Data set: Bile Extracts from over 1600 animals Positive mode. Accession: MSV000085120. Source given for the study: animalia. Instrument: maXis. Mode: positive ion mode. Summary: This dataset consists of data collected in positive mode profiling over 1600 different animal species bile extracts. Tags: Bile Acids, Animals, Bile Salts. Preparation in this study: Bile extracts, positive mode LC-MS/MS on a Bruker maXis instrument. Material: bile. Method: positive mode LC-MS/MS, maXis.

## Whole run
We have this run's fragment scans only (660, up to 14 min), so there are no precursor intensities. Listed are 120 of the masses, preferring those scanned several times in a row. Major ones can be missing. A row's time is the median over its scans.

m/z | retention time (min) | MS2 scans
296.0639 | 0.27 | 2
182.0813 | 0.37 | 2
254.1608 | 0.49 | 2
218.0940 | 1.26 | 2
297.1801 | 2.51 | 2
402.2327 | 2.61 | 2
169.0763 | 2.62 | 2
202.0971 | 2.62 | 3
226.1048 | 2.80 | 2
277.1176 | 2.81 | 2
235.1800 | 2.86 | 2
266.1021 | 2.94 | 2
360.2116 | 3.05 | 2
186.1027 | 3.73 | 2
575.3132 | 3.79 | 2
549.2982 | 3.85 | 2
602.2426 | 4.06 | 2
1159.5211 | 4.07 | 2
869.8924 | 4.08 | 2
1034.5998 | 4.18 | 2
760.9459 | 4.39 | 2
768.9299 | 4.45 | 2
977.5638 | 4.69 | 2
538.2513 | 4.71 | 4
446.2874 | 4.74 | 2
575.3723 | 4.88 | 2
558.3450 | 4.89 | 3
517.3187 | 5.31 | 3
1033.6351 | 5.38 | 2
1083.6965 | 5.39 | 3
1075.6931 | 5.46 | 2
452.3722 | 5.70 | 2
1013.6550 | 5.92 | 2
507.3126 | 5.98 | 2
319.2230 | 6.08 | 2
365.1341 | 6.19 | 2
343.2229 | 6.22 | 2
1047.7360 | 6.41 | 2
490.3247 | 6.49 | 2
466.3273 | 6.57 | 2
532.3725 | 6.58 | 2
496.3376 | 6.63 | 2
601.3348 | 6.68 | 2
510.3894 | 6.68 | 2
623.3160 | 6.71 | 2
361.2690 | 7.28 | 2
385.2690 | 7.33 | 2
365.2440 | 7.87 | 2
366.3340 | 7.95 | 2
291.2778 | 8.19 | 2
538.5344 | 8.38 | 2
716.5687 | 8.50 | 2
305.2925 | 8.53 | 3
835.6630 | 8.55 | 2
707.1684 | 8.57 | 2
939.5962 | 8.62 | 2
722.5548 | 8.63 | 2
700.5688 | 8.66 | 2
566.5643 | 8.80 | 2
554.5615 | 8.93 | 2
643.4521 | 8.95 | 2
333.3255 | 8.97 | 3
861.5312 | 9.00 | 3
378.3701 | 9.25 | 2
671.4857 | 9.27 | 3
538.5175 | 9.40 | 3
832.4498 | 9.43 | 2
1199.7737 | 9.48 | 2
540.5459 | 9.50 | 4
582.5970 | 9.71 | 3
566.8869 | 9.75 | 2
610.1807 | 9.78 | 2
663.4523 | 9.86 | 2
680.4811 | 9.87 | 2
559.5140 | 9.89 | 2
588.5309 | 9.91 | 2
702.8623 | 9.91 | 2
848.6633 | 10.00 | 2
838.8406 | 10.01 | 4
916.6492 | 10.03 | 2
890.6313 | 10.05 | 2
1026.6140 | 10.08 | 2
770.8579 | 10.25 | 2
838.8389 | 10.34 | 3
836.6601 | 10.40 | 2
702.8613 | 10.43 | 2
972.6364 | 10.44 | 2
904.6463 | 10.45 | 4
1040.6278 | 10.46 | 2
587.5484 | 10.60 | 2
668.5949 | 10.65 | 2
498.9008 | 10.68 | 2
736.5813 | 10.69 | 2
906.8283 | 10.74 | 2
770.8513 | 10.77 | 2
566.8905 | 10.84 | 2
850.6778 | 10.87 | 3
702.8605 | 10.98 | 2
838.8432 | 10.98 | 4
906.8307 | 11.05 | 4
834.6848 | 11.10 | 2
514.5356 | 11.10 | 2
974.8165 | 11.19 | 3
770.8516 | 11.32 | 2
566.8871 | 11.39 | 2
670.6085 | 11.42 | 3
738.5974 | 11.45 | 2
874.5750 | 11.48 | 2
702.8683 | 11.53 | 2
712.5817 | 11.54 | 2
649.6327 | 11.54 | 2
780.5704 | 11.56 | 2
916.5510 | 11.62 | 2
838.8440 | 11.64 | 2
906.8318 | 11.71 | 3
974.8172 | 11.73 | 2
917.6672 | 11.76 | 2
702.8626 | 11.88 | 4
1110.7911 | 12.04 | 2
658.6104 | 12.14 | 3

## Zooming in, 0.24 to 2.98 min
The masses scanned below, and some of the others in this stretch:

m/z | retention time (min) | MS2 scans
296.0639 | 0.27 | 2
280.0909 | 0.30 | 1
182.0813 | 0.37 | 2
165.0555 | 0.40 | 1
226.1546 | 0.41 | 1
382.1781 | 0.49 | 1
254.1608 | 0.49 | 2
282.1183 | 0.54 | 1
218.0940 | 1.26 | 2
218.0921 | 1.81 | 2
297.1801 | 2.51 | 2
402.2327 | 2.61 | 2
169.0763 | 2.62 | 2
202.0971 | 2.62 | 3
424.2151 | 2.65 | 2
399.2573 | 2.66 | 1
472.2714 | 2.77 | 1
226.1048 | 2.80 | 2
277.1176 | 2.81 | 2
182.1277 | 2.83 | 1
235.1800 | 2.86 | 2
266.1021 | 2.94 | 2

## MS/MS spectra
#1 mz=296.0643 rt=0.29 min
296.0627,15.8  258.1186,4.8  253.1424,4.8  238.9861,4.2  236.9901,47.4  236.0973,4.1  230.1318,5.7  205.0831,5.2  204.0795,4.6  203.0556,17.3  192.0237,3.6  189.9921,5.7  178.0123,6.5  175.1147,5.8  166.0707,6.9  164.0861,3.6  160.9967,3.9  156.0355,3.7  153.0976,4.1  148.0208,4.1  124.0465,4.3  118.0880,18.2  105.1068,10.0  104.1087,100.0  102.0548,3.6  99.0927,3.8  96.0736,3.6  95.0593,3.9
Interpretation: Best ion formula, uncertain: C8H20KNO6P+. A better scan would help confirm this. Much of the strong signal is not assigned to this ion.

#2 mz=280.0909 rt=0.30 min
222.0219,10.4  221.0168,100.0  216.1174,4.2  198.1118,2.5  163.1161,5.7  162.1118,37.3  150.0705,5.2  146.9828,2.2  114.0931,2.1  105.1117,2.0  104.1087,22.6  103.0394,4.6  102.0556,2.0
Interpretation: Tentatively Glycero-3-phosphocholine, C[N+](C)(C)CCOP(=O)([O-])OCC(O)CO (C8H20NO6P, [M+Na]+). Class: Glycerophospholipids. A better scan would help confirm this.
Peak assignments:
103.0394 = C4H7O3+
104.1087 = C5H14NO+ loss of C3H6NaO5P
162.1118 = C7H16NO3+ loss of CH4NaO3P
221.0168 = C5H11NaO6P+ loss of C3H9N
Candidates for C8H20NO6P [M+Na]+, with the chance of each:
Glycero-3-phosphocholine, C[N+](C)(C)CCOP(=O)([O-])OCC(O)CO (54%)
beta-glycerylphosphocholine, C[N+](C)(C)CCOP(=O)([O-])OC(CO)CO (9%)
other (37%)

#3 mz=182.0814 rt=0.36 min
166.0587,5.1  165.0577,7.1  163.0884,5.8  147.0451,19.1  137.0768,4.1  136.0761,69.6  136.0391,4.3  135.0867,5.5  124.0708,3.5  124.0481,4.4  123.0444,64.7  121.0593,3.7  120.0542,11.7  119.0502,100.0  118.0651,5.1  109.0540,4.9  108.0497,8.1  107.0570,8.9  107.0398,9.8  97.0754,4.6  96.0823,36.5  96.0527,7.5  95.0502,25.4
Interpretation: C9H11NO3, [M+H]+: Tyrosine or an isomer (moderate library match). NC(Cc1ccc(O)cc1)C(=O)O Ambiguous: o-Tyrosine (NC(Cc1ccccc1O)C(=O)O) fits too.
Peak assignments:
95.0502 = C6H7O+ loss of C3H5NO2
119.0502 = C8H7O+ loss of CH5NO2
123.0444 = C7H7O2+ loss of C2H5NO
136.0761 = C8H10NO+ loss of CH2O2
147.0451 = C9H7O2+ loss of H2O + NH3

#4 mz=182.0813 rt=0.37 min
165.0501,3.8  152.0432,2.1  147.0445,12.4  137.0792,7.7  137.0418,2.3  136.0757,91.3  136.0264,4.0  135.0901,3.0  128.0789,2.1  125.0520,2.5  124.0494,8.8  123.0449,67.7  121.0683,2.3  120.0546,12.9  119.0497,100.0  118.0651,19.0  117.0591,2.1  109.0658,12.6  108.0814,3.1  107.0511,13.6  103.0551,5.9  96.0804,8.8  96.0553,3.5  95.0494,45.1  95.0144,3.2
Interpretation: Formula C9H11NO3, ion [M+H]+. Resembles Tyrosine (NC(Cc1ccc(O)cc1)C(=O)O) but not peak for peak; possibly an isomer. Ambiguous: o-Tyrosine (NC(Cc1ccccc1O)C(=O)O) fits too. (Carboxylic acids and derivatives).
Peak assignments:
95.0494 = C6H7O+ loss of C3H5NO2
103.0551 = C8H7+ loss of CH5NO3
109.0658 = C7H9O+ loss of C2H3NO2
119.0497 = C8H7O+ loss of CH5NO2
123.0449 = C7H7O2+ loss of C2H5NO
136.0757 = C8H10NO+ loss of CH2O2
147.0445 = C9H7O2+ loss of H2O + NH3

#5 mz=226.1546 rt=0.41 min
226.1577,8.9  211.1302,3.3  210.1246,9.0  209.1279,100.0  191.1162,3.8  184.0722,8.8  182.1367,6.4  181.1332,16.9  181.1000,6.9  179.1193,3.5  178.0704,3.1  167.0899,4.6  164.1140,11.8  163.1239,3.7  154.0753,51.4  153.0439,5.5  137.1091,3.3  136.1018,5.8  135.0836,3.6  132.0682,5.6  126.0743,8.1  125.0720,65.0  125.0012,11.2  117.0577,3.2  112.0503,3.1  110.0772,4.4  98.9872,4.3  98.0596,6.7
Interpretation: Likely formula C11H19N3O2 ([M+H]+, ion C11H20N3O2+).
Peak assignments:
98.0596 = C5H8NO+ loss of C6H12N2O
125.0720 = C6H9N2O+ loss of C5H11NO
181.1332 = C10H17N2O+ loss of CH3NO
209.1279 = C11H17N2O2+ loss of NH3
210.1246 = C10H16N3O2+ loss of CH4
226.1577 = C11H20N3O2+ precursor
Candidates for C11H19N3O2 [M+H]+, with the chance of each:
NCCCCC1NC(=O)C2CCCN2C1=O (39%)
other (61%)

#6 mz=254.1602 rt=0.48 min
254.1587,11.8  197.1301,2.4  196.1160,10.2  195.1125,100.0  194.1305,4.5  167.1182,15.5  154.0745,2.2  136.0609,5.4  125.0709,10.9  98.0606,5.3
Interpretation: Tentatively Verpacamide A, NC(N)=NCCCC1NC(=O)C2CCCN2C1=O or a related isomer (C11H19N5O2, [M+H]+). Class: Carboxylic acids and derivatives.
Peak assignments:
98.0606 = C5H8NO+ loss of C6H12N4O
125.0709 = C6H9N2O+ loss of C5H11N3O
136.0609 = C5H6N5+ loss of C6H14O2
167.1182 = C9H15N2O+ loss of C2H5N3O
194.1305 = C10H16N3O+ loss of CH4N2O
195.1125 = C10H15N2O2+ loss of CH5N3
254.1587 = C11H20N5O2+ precursor

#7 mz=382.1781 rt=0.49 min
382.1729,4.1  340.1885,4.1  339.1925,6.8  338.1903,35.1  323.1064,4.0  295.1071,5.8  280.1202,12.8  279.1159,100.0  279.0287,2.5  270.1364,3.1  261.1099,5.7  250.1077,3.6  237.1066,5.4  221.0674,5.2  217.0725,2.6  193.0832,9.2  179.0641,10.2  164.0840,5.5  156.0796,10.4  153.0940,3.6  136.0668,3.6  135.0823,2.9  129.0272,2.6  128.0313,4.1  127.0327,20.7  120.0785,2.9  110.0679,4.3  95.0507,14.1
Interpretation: Mass differences fit CO2 to 338.1903. Low-mass fragments fit 95.0507 C6H7O+. Formula: undetermined. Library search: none.

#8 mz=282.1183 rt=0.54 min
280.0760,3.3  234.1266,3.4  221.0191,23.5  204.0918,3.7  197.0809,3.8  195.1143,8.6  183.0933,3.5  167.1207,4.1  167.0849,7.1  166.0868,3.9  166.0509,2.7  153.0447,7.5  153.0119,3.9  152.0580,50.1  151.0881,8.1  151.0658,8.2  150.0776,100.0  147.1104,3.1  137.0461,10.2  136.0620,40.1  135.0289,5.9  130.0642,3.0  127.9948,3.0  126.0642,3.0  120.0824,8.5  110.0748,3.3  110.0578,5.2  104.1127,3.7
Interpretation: Composition C11H16N5O4+; not identified further.
Peak assignments:
120.0824 = C8H10N+ loss of C3H6N4O4
135.0289 = C5H3N4O+ loss of C6H13NO3
136.0620 = C5H6N5+ loss of C6H10O4
137.0461 = C5H5N4O+ loss of C6H11NO3
150.0776 = C6H8N5+ loss of C5H8O4
151.0881 = C8H11N2O+ loss of C3H5N3O3
195.1143 = C10H15N2O2+ loss of CHN3O2

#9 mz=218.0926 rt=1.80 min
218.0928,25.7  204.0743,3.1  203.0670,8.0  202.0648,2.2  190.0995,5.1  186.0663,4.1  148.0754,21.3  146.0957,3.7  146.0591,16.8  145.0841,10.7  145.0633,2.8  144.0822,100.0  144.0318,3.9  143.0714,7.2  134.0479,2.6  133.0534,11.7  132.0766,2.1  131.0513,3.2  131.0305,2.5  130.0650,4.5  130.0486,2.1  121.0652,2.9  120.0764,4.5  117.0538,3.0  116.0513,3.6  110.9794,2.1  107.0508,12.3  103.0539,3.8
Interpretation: Best ion formula, uncertain: C11H12N3O2+.
Peak assignments:
107.0508 = C7H7O+ loss of C4H5N3O
130.0650 = C9H8N+ loss of C2H4N2O2
144.0822 = C10H10N+ loss of CH2N2O2
146.0591 = C9H8NO+ loss of C2H4N2O
148.0754 = C9H10NO+ loss of C2H2N2O
186.0663 = C10H8N3O+ loss of CH4O
190.0995 = C10H12N3O+ loss of CO
218.0928 = C11H12N3O2+ precursor

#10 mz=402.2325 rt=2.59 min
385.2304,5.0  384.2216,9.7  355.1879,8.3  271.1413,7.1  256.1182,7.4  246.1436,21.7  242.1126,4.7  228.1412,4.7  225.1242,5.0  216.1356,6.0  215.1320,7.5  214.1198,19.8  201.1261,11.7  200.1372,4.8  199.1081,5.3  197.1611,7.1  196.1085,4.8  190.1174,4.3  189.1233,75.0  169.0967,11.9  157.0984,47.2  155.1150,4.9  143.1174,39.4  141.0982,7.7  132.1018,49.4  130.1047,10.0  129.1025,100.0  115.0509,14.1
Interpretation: Best ion formula, uncertain: C17H32N5O6+. A better scan would help confirm this.
Peak assignments:
115.0509 = C4H7N2O2+
129.1025 = C6H13N2O+
132.1018 = C6H14NO2+
143.1174 = C7H15N2O+
157.0984 = C7H13N2O2+
169.0967 = C8H13N2O2+
189.1233 = C8H17N2O3+
190.1174 = C7H16N3O3+
196.1085 = C9H14N3O2+
199.1081 = C9H15N2O3+
214.1198 = C9H16N3O3+ loss of C8H16N2O3
225.1242 = C11H17N2O3+ loss of C6H15N3O3
242.1126 = C10H16N3O4+ loss of C7H16N2O2
246.1436 = C10H20N3O4+ loss of C7H12N2O2
256.1182 = C12H18NO5+ loss of C5H14N4O
271.1413 = C11H19N4O4+ loss of C6H13NO2
384.2216 = C17H30N5O5+ loss of H2O

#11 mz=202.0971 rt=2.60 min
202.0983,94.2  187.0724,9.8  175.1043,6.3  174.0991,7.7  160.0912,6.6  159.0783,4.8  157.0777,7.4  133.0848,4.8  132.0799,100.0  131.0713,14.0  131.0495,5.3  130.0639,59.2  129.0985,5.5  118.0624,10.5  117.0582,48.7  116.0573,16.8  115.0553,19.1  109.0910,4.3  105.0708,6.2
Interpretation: Composition C11H12N3O+; not identified further.
Peak assignments:
105.0708 = C8H9+ loss of C3H3N3O
115.0553 = C9H7+ loss of C2H5N3O
130.0639 = C9H8N+ loss of C2H4N2O
131.0495 = C9H7O+ loss of C2H5N3
132.0799 = C9H10N+ loss of C2H2N2O
157.0777 = C10H9N2+ loss of CH3NO
202.0983 = C11H12N3O+ precursor

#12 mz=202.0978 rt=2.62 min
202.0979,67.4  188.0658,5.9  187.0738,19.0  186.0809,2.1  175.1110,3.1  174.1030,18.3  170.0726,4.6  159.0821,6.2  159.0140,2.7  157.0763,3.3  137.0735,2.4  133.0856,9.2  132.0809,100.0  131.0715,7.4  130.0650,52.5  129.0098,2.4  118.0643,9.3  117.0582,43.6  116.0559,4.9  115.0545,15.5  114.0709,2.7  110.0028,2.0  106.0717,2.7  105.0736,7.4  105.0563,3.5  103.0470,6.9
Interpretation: Composition C11H12N3O+; not identified further.
Peak assignments:
115.0545 = C9H7+ loss of C2H5N3O
130.0650 = C9H8N+ loss of C2H4N2O
132.0809 = C9H10N+ loss of C2H2N2O
170.0726 = C10H8N3+ loss of CH4O
174.1030 = C10H12N3+ loss of CO
202.0979 = C11H12N3O+ precursor

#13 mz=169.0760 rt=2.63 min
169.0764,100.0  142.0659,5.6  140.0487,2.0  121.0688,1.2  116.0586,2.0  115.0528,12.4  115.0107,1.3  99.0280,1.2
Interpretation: Likely formula C11H8N2 ([M+H]+, ion C11H9N2+). Class: Indoles and derivatives.
Peak assignments:
115.0528 = C9H7+ loss of C2H2N2
140.0487 = C10H6N+ loss of CH3N
142.0659 = C10H8N+ loss of HCN
169.0764 = C11H9N2+ precursor

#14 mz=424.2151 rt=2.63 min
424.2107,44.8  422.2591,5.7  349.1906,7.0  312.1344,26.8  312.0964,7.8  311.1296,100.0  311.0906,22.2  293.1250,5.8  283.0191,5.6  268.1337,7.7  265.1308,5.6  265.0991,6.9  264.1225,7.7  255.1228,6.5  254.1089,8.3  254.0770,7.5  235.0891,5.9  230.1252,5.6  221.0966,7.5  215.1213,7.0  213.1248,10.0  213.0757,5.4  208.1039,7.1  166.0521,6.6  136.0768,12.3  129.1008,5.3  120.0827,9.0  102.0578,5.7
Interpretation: Likely formula C17H31N5O6 ([M+Na]+, ion C17H31N5NaO6+). This ion alone may not settle the call.
Peak assignments:
136.0768 = C8H10NO+
235.0891 = C6H16N2NaO6+ loss of C11H15N3
311.1296 = C11H20N4NaO5+ loss of C6H11NO
349.1906 = C17H25N4O4+

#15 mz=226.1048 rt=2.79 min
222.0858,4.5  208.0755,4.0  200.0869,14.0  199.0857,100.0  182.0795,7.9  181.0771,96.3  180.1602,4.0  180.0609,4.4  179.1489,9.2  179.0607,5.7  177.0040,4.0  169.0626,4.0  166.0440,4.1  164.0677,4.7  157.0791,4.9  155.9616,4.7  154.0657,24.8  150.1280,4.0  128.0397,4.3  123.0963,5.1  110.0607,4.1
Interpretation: Best ion formula, uncertain: C9H17NNaO4+. This ion alone may not settle the call. Much of the strong signal is not assigned to this ion.

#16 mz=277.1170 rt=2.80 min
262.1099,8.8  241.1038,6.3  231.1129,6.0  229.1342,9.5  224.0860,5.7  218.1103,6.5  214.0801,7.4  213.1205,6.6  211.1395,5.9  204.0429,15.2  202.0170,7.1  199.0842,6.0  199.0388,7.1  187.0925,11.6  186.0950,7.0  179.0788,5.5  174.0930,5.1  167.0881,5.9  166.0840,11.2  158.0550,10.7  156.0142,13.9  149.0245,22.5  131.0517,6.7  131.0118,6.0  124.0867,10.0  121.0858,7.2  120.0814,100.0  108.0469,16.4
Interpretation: Best ion formula, uncertain: C14H17N2O4+. Class: Carboxylic acids and derivatives.
Peak assignments:
120.0814 = C8H10N+ loss of C6H7NO4
149.0245 = C8H5O3+ loss of C6H12N2O
174.0930 = C11H12NO+ loss of C3H5NO3
199.0388 = C12H7O3+
231.1129 = C13H15N2O2+ loss of CH2O2
Candidates for C14H18N2O5 [M+H-H2O]+, with the chance of each:
Glutamylphenylalanine, NC(CCC(=O)NC(Cc1ccccc1)C(=O)O)C(=O)O (12%)
other (88%)

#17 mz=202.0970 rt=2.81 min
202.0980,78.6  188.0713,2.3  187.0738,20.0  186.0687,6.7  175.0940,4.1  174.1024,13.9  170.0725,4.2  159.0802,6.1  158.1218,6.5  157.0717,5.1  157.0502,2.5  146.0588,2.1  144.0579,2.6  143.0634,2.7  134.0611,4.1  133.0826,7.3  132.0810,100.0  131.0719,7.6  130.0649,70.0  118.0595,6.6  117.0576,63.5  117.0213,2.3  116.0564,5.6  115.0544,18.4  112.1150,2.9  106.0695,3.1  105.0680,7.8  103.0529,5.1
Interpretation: Composition C11H12N3O+; not identified further.
Peak assignments:
103.0529 = C8H7+ loss of C3H5N3O
115.0544 = C9H7+ loss of C2H5N3O
130.0649 = C9H8N+ loss of C2H4N2O
132.0810 = C9H10N+ loss of C2H2N2O
134.0611 = C8H8NO+ loss of C3H4N2
170.0725 = C10H8N3+ loss of CH4O
174.1024 = C10H12N3+ loss of CO
202.0980 = C11H12N3O+ precursor

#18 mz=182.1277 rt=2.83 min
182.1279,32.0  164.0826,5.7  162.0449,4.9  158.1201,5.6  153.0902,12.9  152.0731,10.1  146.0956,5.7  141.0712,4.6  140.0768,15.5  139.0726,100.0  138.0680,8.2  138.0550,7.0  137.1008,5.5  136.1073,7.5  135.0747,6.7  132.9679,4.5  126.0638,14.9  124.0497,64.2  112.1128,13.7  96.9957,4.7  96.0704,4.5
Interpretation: Low-mass fragments fit 112.1128 C7H14N+. Ranked ion formulas (unconfirmed): C9H16N3O+, score 0.10. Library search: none.

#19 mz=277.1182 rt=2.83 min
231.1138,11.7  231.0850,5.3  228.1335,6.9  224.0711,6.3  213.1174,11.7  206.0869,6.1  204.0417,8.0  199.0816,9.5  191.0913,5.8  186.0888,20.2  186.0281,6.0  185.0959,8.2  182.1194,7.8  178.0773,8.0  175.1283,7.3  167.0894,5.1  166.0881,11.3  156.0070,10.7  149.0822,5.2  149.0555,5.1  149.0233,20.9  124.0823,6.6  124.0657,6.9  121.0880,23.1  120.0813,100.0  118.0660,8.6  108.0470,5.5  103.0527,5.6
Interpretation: Best ion formula, uncertain: C14H17N2O4+. Class: Carboxylic acids and derivatives.
Peak assignments:
103.0527 = C8H7+ loss of C6H10N2O4
118.0660 = C8H8N+ loss of C6H9NO4
120.0813 = C8H10N+ loss of C6H7NO4
149.0233 = C8H5O3+ loss of C6H12N2O
149.0555 = C4H9N2O4+ loss of C10H8
149.0822 = C6H13O4+ loss of C8H4N2
166.0881 = C9H12NO2+ loss of C5H5NO2
185.0959 = C13H13O+ loss of CH4N2O3
224.0711 = C14H10NO2+ loss of 2 H2O + NH3
231.1138 = C13H15N2O2+ loss of CH2O2
Candidates for C14H18N2O5 [M+H-H2O]+, with the chance of each:
Glutamylphenylalanine, NC(CCC(=O)NC(Cc1ccccc1)C(=O)O)C(=O)O (23%)
other (77%)

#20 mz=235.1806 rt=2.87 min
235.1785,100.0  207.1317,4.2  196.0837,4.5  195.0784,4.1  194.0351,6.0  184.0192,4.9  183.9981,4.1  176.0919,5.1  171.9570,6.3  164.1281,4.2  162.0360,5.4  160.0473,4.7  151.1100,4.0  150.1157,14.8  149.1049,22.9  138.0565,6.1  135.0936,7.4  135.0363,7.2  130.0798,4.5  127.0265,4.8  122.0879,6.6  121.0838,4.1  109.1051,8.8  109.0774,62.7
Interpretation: Low-mass fragments fit 109.0774 C6H9N2+. Formula: undetermined. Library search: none.

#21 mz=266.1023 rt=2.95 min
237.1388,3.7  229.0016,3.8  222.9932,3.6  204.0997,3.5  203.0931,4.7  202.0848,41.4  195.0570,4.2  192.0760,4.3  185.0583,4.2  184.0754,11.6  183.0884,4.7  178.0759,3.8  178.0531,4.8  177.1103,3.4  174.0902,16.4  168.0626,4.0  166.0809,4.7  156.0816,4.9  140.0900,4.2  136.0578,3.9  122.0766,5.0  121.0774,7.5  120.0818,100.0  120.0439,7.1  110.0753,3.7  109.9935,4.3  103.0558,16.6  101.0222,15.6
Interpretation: Tentatively N-succinyl-phenylalanine, O=C(O)CCC(=O)NC(Cc1ccccc1)C(=O)O (C13H15NO5, [M+H]+). Class: Carboxylic acids and derivatives.
Peak assignments:
101.0222 = C4H5O3+ loss of C9H11NO2
103.0558 = C8H7+ loss of C5H9NO5
120.0439 = C7H6NO+ loss of C6H10O4
120.0818 = C8H10N+ loss of C5H6O5
156.0816 = C11H10N+ loss of C2H6O5
174.0902 = C11H12NO+ loss of C2H4O4
184.0754 = C12H10NO+
185.0583 = C12H9O2+
202.0848 = C12H12NO2+ loss of CH2O2 + H2O
Candidates for C13H15NO5 [M+H]+, with the chance of each:
N-succinyl-phenylalanine, O=C(O)CCC(=O)NC(Cc1ccccc1)C(=O)O (65%)
other (35%)

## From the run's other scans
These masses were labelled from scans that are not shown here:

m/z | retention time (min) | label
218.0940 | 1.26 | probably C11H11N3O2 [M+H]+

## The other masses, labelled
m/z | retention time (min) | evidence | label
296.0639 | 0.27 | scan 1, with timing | probably [M+K]+ of the molecule that gives 280.0909 (tentatively Glycero-3-phosphocholine)
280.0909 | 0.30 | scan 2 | tentatively Glycero-3-phosphocholine, C8H20NO6P [M+Na]+
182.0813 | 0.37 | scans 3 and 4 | tentatively Tyrosine or an isomer, C9H11NO3 [M+H]+
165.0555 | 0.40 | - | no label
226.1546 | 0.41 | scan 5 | probably C11H19N3O2 [M+H]+
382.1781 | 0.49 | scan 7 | no label
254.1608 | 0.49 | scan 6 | tentatively Verpacamide A or an isomer, C11H19N5O2 [M+H]+
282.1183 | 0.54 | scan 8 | C11H16N5O4+
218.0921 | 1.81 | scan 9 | tentatively C11H12N3O2+
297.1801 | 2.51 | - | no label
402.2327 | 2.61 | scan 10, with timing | probably [M+H]+ of the molecule that gives 424.2151 (C17H31N5O6)
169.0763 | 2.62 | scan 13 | probably C11H8N2 [M+H]+
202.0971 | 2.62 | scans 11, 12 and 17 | C11H12N3O+
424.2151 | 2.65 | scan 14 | probably C17H31N5O6 [M+Na]+
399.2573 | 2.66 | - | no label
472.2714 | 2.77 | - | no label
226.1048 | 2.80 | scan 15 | tentatively C9H17NNaO4+ (the spectrum may be mixed)
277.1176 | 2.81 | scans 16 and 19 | tentatively C14H17N2O4+
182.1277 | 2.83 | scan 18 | no label
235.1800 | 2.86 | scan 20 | no label
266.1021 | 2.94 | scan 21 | tentatively N-succinyl-phenylalanine, C13H15NO5 [M+H]+

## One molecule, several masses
- At 0.30 min, 2 masses probably come from one molecule, tentatively Glycero-3-phosphocholine (C8H20NO6P): 280.0909 [M+Na]+ and 296.0639 [M+K]+.
- At 2.65 min, 2 masses probably come from one molecule, C17H31N5O6: 424.2151 [M+Na]+ and 402.2327 [M+H]+.